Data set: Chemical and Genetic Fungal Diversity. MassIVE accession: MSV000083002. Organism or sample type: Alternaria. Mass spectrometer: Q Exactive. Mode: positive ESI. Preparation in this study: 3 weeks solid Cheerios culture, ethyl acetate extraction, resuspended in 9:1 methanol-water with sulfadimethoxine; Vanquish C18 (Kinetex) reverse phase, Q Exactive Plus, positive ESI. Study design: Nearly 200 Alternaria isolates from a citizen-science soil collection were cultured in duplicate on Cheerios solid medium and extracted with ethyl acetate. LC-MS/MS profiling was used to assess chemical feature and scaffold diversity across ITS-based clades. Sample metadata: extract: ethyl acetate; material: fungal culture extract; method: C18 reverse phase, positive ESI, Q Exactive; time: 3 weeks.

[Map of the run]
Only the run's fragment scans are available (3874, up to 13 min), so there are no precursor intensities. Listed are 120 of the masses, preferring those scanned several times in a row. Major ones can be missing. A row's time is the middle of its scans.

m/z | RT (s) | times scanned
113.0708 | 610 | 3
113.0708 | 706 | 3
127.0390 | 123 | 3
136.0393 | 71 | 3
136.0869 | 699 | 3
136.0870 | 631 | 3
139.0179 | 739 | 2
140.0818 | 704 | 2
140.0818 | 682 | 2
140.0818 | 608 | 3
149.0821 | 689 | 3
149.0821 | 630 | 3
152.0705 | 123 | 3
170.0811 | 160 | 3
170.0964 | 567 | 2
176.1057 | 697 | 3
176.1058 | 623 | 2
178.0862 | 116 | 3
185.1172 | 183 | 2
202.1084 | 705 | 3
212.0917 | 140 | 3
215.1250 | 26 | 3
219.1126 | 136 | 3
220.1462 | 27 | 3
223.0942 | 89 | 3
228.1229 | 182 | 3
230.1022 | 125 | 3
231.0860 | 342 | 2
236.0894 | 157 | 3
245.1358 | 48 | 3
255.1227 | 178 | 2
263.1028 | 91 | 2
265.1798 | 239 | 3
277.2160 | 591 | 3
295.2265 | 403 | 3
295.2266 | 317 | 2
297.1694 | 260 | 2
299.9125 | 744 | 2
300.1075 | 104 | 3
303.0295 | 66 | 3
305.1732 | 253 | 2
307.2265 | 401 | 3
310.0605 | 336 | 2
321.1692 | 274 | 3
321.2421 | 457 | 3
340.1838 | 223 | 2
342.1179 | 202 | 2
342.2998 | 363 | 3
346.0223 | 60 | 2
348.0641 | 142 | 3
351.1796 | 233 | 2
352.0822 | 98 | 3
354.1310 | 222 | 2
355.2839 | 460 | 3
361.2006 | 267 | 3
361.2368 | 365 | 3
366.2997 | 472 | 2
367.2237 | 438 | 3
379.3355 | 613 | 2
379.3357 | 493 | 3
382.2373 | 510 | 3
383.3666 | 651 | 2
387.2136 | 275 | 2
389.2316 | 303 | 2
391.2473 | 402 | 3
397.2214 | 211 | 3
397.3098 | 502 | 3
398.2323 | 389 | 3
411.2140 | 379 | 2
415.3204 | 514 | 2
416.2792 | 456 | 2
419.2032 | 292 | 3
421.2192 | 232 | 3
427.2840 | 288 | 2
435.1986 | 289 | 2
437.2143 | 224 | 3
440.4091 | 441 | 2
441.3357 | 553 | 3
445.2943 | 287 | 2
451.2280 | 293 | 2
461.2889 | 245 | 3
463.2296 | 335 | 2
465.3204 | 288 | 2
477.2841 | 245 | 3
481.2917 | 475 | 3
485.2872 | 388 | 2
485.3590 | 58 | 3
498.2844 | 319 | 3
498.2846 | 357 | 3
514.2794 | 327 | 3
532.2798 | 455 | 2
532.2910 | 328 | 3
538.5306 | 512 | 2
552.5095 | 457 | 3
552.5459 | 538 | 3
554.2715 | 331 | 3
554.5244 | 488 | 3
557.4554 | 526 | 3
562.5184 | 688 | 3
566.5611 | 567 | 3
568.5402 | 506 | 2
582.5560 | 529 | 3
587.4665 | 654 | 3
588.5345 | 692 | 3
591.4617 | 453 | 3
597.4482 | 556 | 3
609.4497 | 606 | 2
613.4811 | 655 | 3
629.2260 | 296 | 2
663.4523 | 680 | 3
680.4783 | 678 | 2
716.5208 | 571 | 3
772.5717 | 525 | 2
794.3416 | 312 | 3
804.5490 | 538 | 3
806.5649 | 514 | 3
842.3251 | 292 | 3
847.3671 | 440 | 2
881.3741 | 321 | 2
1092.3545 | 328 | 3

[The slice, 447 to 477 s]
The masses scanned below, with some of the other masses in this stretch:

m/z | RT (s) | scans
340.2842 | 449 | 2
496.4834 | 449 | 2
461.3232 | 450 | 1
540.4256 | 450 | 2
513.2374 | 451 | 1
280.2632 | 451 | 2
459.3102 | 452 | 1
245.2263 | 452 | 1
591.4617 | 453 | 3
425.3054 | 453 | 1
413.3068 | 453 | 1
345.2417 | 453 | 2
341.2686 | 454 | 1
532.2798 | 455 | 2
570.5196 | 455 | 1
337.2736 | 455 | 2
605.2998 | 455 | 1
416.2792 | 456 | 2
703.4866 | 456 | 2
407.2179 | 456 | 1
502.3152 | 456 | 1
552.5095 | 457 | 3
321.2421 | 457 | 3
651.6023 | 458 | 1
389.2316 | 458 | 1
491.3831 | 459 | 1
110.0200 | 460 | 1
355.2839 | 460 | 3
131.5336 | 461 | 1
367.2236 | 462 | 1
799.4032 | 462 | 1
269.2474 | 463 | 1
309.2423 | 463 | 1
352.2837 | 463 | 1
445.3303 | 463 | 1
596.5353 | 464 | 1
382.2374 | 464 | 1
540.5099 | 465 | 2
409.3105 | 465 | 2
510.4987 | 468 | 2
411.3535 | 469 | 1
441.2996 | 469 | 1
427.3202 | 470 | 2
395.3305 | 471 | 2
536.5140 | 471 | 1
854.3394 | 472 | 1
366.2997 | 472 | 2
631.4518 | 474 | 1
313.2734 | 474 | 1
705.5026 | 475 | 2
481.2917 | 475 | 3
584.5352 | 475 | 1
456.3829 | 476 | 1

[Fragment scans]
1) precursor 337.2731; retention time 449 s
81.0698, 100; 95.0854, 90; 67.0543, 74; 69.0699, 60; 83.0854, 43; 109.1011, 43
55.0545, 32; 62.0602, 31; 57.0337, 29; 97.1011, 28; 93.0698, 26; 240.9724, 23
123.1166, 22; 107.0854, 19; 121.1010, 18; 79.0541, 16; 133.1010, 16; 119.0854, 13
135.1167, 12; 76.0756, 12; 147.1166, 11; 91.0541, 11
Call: Tentatively the lipid MG 18:2 (C21H38O4, [M+H-H2O]+).
Annotated peaks: 55.0545 C4H7+; 57.0337 C3H5O+; 67.0543 C5H7+; 69.0699 C5H9+; 79.0541 C6H7+; 81.0698 C6H9+; 83.0854 C6H11+; 91.0541 C7H7+; 93.0698 C7H9+; 95.0854 C7H11+; 97.1011 C7H13+; 107.0854 C8H11+; 109.1011 C8H13+; 119.0854 C9H11+; 123.1166 C9H15+; 135.1167 C10H15+; 147.1166 C11H15+

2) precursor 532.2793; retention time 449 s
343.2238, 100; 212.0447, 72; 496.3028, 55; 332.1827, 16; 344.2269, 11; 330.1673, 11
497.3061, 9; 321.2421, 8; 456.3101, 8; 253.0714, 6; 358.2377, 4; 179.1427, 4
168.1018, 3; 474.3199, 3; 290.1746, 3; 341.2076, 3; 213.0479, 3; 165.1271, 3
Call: Tentative composition C28H44ClNNaO5+.
Annotated peaks: 179.1427 C12H19O+; 212.0447 C8H12ClNNaO2+; 321.2421 C20H33O3+; 330.1673 C17H25NNaO4+; 332.1827 C17H27NNaO4+; 343.2238 C20H32NaO3+; 358.2377 C22H32NO3+; 456.3101 C28H42NO4+; 496.3028 C28H43NNaO5+ (HCl lost)

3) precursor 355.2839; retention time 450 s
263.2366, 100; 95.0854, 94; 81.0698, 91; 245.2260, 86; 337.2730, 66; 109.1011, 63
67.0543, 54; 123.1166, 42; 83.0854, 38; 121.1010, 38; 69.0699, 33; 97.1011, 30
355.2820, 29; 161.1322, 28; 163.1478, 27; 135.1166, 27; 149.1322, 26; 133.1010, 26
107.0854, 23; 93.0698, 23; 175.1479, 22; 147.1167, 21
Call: Ion C21H39O4+, likely [M+H]+ of C21H38O4; structure open.
Annotated peaks: 67.0543 C5H7+; 69.0699 C5H9+; 81.0698 C6H9+; 83.0854 C6H11+; 93.0698 C7H9+; 95.0854 C7H11+; 97.1011 C7H13+; 107.0854 C8H11+; 109.1011 C8H13+; 123.1166 C9H15+; 135.1166 C10H15+; 147.1167 C11H15+; 149.1322 C11H17+; 161.1322 C12H17+; 163.1478 C12H19+; 175.1479 C13H19+; 245.2260 C18H29+; 263.2366 C18H31O+ (C3H8O3 lost); 337.2730 C21H37O3+ (H2O lost); 355.2820 precursor

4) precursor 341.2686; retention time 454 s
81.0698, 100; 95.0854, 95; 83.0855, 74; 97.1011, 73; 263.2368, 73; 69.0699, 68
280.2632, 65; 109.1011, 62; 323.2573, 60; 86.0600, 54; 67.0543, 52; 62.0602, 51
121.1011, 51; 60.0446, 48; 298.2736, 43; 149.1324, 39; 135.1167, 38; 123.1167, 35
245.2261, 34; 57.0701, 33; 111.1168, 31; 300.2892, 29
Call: Ion C20H37O4+, likely [M+H]+ of C20H36O4; structure open.
Annotated peaks: 57.0701 C4H9+; 67.0543 C5H7+; 69.0699 C5H9+; 81.0698 C6H9+; 83.0855 C6H11+; 95.0854 C7H11+; 97.1011 C7H13+; 109.1011 C8H13+; 111.1168 C8H15+; 123.1167 C9H15+; 135.1167 C10H15+; 149.1324 C11H17+; 245.2261 C18H29+; 263.2368 C18H31O+ (C2H6O3 lost); 323.2573 C20H35O3+ (H2O lost)

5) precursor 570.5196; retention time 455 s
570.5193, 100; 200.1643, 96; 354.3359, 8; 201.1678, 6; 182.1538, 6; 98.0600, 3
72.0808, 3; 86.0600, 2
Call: Tentative formulas, best first: C33H68N3O4+ 0.26. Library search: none.

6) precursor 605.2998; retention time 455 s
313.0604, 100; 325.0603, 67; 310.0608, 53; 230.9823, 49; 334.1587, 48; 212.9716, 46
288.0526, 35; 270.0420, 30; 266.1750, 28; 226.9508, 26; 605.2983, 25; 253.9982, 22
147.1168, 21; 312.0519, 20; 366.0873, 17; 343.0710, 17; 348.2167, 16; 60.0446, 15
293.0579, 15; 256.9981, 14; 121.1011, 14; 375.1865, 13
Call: Low-mass fragments fit 147.1168 C11H15+, 60.0446 C2H6NO+. Tentative formulas, best first: C30H45N4O7S+ 0.09. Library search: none.

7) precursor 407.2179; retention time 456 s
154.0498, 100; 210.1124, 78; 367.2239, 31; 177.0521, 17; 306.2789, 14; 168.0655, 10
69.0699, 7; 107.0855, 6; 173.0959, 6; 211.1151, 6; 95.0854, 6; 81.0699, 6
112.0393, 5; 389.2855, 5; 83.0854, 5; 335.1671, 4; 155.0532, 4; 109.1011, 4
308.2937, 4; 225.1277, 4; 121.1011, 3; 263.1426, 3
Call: Low-mass fragments fit 168.0655 C8H10NO3+, 154.0498 C7H8NO3+, 112.0393 C5H6NO2+, 107.0855 C8H11+, 95.0854 C7H11+, 81.0699 C6H9+, 69.0699 C5H9+. No formula scored well. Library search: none.

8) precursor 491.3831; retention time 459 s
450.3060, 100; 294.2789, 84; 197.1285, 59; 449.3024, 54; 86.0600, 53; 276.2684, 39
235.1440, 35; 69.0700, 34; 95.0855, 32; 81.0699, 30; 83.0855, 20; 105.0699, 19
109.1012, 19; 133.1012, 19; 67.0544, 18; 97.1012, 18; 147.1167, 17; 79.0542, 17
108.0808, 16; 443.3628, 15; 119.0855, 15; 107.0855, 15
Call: The ion is C29H51N2O4+.
Annotated peaks: 67.0544 C5H7+; 69.0700 C5H9+; 79.0542 C6H7+; 81.0699 C6H9+; 83.0855 C6H11+; 86.0600 C4H8NO+; 95.0855 C7H11+; 97.1012 C7H13+; 105.0699 C8H9+; 107.0855 C8H11+; 108.0808 C7H10N+; 109.1012 C8H13+; 119.0855 C9H11+; 147.1167 C11H15+; 197.1285 C10H17N2O2+; 235.1440 C13H19N2O2+; 276.2684 C19H34N+; 294.2789 C19H36NO+; 443.3628 C28H47N2O2+ (CH4O2 lost)

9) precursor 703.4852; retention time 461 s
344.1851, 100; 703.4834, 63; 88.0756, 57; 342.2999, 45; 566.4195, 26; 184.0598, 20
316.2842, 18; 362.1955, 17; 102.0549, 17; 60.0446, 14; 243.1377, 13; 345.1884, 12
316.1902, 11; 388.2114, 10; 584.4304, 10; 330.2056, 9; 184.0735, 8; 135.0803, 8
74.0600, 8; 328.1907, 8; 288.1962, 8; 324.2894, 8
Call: Tentative composition C35H67N4O10+. This ion alone may not settle the call.
Annotated peaks: 60.0446 C2H6NO+; 74.0600 C3H8NO+; 88.0756 C4H10NO+; 102.0549 C4H8NO2+; 135.0803 C9H11O+; 184.0598 C8H10NO4+; 243.1377 C16H19O2+; 288.1962 C18H26NO2+; 316.1902 C19H26NO3+; 316.2842 C18H38NO3+; 324.2894 C20H38NO2+; 328.1907 C20H26NO3+; 330.2056 C20H28NO3+; 342.2999 C20H40NO3+; 344.1851 C20H26NO4+; 362.1955 C20H28NO5+; 566.4195 C34H54N4O3+•; 584.4304 C34H56N4O4+•; 703.4834 precursor

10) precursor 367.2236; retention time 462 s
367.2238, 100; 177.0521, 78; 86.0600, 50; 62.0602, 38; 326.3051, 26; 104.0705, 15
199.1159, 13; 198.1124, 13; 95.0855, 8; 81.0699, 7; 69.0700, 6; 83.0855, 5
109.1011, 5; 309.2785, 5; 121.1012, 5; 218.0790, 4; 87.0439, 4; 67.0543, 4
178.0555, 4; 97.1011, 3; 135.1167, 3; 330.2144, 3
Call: Ion C22H32NaO3+, likely [M+Na]+ of C22H32O3; structure open.

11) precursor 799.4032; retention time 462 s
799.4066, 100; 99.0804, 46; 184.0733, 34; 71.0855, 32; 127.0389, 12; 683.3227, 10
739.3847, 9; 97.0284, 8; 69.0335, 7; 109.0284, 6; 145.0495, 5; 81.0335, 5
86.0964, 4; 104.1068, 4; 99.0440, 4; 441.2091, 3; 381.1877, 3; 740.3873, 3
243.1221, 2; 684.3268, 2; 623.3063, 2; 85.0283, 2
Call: Low-mass fragments fit 145.0495 C6H9O4+, 127.0389 C6H7O3+, 109.0284 C6H5O2+, 104.1068 C5H14NO+, 99.0804 C6H11O+, 99.0440 C5H7O2+, 97.0284 C5H5O2+, 86.0964 C5H12N+, 81.0335 C5H5O+, 71.0855 C5H11+, 69.0335 C4H5O+. No formula scored well. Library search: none.

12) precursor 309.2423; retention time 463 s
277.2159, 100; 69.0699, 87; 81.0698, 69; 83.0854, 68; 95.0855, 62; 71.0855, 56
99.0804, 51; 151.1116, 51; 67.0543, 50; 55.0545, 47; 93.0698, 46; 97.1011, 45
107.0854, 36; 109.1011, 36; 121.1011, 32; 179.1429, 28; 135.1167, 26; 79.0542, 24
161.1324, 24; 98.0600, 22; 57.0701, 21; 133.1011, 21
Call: Tentatively the lipid FA 18:3;O methyl ester (C19H32O3, [M+H]+).
Annotated peaks: 55.0545 C4H7+; 57.0701 C4H9+; 67.0543 C5H7+; 69.0699 C5H9+; 71.0855 C5H11+; 79.0542 C6H7+; 81.0698 C6H9+; 83.0854 C6H11+; 93.0698 C7H9+; 95.0855 C7H11+; 97.1011 C7H13+; 99.0804 C6H11O+; 107.0854 C8H11+; 109.1011 C8H13+; 135.1167 C10H15+; 151.1116 C10H15O+; 161.1324 C12H17+; 179.1429 C12H19O+; 277.2159 C18H29O2+ (CH4O lost)

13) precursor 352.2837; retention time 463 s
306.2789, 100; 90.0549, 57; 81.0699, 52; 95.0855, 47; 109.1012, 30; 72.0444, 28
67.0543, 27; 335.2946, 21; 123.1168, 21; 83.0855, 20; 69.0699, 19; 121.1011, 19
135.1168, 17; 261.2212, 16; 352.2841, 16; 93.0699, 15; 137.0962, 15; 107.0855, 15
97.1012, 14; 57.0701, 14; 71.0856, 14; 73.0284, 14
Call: Tentatively the lipid FA 18:2 amide of alanine (C21H37NO3, [M+H]+).
Annotated peaks: 57.0701 C4H9+; 67.0543 C5H7+; 69.0699 C5H9+; 71.0856 C5H11+; 72.0444 C3H6NO+; 73.0284 C3H5O2+; 81.0699 C6H9+; 83.0855 C6H11+; 90.0549 C3H8NO2+; 93.0699 C7H9+; 95.0855 C7H11+; 97.1012 C7H13+; 107.0855 C8H11+; 109.1012 C8H13+; 123.1168 C9H15+; 135.1168 C10H15+; 137.0962 C9H13O+; 261.2212 C18H29O+ (C3H9NO2 lost); 306.2789 C20H36NO+ (CH2O2 lost); 352.2841 precursor

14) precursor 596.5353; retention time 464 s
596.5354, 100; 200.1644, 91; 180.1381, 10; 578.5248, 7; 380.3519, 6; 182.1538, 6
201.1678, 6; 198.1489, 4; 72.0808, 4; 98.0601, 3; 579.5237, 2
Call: Tentative formulas, best first: C35H70N3O4+ 0.44. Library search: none.

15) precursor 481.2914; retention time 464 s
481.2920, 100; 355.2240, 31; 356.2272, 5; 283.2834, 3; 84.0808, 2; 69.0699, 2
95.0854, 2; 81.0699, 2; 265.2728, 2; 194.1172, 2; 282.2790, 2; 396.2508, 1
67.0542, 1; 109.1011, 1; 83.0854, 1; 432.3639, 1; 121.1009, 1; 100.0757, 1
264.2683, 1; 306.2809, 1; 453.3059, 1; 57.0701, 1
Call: Ion C28H42NaO5+, likely [M+Na]+ of C28H42O5; structure open. Class: Prenol lipids. A better scan would help confirm this.
Ranked candidates for C28H42O5 [M+Na]+: Chaxine B, CC(C)C(C)C=CC(C)C1CCC2C(=CC(=O)OC3(C)CCC(O)CC3=O)C(=O)CCC21C: 16%; other: 84%
Annotated peaks: 67.0542 C5H7+; 69.0699 C5H9+; 81.0699 C6H9+; 83.0854 C6H11+; 95.0854 C7H11+; 109.1011 C8H13+; 355.2240 C21H32NaO3+; 481.2920 precursor

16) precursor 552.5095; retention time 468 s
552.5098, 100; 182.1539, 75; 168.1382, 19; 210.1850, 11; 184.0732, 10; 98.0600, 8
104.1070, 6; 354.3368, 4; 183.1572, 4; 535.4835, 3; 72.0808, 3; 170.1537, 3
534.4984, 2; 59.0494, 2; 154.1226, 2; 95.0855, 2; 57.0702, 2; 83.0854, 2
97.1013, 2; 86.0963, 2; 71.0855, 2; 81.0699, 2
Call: Tentative formulas, best first: C33H66N3O3+ 0.90. If right, neutral C33H65N3O3, [M+H]+. If C33H66N3O3+: fragments: 535.4835 C33H63N2O3+, 354.3368 C22H44NO2+, 210.1850 C13H24NO+, 182.1539 C11H20NO+, 168.1382 C10H18NO+, 104.1070 C5H14NO+, 98.0600 C5H8NO+. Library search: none.

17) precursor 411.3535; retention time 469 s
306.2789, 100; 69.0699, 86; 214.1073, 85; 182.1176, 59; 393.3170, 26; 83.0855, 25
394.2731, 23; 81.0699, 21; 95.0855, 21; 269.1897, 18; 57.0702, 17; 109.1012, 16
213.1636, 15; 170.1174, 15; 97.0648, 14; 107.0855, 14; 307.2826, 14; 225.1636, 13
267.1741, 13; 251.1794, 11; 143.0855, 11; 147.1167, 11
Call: Low-mass fragments fit 170.1174 C9H16NO2+, 147.1167 C11H15+, 143.0855 C11H11+, 109.1012 C8H13+, 107.0855 C8H11+, 97.0648 C6H9O+, 95.0855 C7H11+, 83.0855 C6H11+, 81.0699 C6H9+, 69.0699 C5H9+, 57.0702 C4H9+. No formula scored well. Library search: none.

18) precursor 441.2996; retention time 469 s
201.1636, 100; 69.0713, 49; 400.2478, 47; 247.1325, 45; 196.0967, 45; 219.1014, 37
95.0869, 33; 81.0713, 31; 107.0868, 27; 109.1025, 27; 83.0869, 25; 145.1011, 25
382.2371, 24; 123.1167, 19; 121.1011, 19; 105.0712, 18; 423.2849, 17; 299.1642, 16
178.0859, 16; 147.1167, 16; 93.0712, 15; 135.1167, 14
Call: The ion is C28H41O4+. A better scan would help confirm this.

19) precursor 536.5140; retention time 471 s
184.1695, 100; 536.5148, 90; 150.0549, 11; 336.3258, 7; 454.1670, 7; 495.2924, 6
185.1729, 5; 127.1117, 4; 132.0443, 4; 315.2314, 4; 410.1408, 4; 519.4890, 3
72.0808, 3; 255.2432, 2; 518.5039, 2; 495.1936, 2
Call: Ion C33H66N3O2+, likely [M+H]+ of C33H65N3O2; structure open. Class: Fatty Acyls.
Ranked candidates for C33H65N3O2 [M+H]+: CCCCCCCCC=CCCCCCCCC(=O)NCCCCNCCCNC(=O)CCCCCCC (in silico): 8%; CCCCCCCCC=CCCCCCCCC(=O)NCCCCN(CCCN)C(=O)CCCCCCC (in silico): 3%; other: 89%
Annotated peaks: 127.1117 C8H15O+; 132.0443 C8H6NO+; 150.0549 C8H8NO2+; 184.1695 C11H22NO+; 336.3258 C22H42NO+; 536.5148 precursor

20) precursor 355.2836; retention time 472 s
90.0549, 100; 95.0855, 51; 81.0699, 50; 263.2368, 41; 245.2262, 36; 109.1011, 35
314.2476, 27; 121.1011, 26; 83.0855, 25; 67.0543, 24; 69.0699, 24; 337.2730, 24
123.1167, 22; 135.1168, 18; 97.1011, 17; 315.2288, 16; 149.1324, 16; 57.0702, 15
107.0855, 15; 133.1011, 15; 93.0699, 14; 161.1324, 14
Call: The ion is C21H39O4+.
Annotated peaks: 57.0702 C4H9+; 67.0543 C5H7+; 69.0699 C5H9+; 81.0699 C6H9+; 83.0855 C6H11+; 93.0699 C7H9+; 95.0855 C7H11+; 97.1011 C7H13+; 107.0855 C8H11+; 109.1011 C8H13+; 123.1167 C9H15+; 135.1168 C10H15+; 149.1324 C11H17+; 161.1324 C12H17+; 245.2262 C18H29+; 263.2368 C18H31O+ (C3H8O3 lost); 337.2730 C21H37O3+ (H2O lost)

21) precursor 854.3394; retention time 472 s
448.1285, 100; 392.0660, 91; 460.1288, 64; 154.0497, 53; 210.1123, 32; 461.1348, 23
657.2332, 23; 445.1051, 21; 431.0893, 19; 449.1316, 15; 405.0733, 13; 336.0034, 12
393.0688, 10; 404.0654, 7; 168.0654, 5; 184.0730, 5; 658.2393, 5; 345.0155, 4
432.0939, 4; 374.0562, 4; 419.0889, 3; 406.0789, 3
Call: Low-mass fragments fit 168.0654 C8H10NO3+, 154.0497 C7H8NO3+. No formula scored well. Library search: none.

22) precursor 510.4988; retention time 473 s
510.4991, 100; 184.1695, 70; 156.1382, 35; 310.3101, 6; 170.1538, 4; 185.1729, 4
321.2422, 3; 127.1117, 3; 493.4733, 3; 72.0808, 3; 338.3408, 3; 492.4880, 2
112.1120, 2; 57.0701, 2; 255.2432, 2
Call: Ion C31H64N3O2+, likely [M+H]+ of C31H63N3O2; structure open. Class: Fatty Acyls.
Annotated peaks: 72.0808 C4H10N+; 127.1117 C8H15O+; 156.1382 C9H18NO+; 170.1538 C10H20NO+; 184.1695 C11H22NO+; 310.3101 C20H40NO+; 493.4733 C31H61N2O2+ (NH3 lost); 510.4991 precursor

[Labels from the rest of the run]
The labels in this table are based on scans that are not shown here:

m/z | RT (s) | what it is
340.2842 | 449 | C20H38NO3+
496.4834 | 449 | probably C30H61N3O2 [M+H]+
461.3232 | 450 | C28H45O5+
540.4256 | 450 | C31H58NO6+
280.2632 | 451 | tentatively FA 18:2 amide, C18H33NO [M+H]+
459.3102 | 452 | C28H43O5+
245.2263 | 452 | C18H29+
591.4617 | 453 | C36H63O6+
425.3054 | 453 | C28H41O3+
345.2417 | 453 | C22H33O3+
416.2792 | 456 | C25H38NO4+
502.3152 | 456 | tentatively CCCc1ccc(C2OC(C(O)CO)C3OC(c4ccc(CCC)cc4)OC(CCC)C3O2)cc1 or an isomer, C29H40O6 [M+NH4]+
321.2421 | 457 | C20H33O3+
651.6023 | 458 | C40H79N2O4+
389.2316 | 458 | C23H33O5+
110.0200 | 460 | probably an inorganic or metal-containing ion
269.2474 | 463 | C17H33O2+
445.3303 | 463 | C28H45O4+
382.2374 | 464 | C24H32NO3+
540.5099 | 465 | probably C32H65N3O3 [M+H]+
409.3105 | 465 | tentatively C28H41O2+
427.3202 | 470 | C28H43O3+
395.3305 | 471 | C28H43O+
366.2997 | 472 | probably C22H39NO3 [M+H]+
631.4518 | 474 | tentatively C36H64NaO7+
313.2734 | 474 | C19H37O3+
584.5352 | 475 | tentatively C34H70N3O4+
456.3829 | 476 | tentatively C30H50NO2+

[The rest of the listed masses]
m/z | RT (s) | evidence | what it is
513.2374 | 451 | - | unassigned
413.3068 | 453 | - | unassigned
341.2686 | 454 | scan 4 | probably C20H36O4 [M+H]+
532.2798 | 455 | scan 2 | tentatively C28H44ClNNaO5+
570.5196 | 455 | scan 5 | unassigned
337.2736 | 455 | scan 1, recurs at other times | tentatively MG 18:2, C21H38O4 [M+H-H2O]+ (perhaps background, or a peak's tail)
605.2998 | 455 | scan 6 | unassigned
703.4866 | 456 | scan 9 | tentatively C35H67N4O10+
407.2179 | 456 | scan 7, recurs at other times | unassigned (perhaps background, or a peak's tail)
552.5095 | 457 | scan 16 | unassigned
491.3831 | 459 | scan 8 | C29H51N2O4+
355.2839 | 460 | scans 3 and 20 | probably C21H38O4 [M+H]+
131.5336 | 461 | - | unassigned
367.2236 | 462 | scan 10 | probably C22H32O3 [M+Na]+
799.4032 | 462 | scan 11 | unassigned
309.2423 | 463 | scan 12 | tentatively FA 18:3;O methyl ester, C19H32O3 [M+H]+
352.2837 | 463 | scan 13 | tentatively FA 18:2 amide of alanine, C21H37NO3 [M+H]+
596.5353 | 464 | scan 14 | unassigned
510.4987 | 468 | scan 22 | probably C31H63N3O2 [M+H]+
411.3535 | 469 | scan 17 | unassigned
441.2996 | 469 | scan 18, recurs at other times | probably C28H41O4+ (perhaps background, or a peak's tail)
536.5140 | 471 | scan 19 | probably C33H65N3O2 [M+H]+
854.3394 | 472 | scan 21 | unassigned
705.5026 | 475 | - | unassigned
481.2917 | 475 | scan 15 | probably C28H42O5 [M+Na]+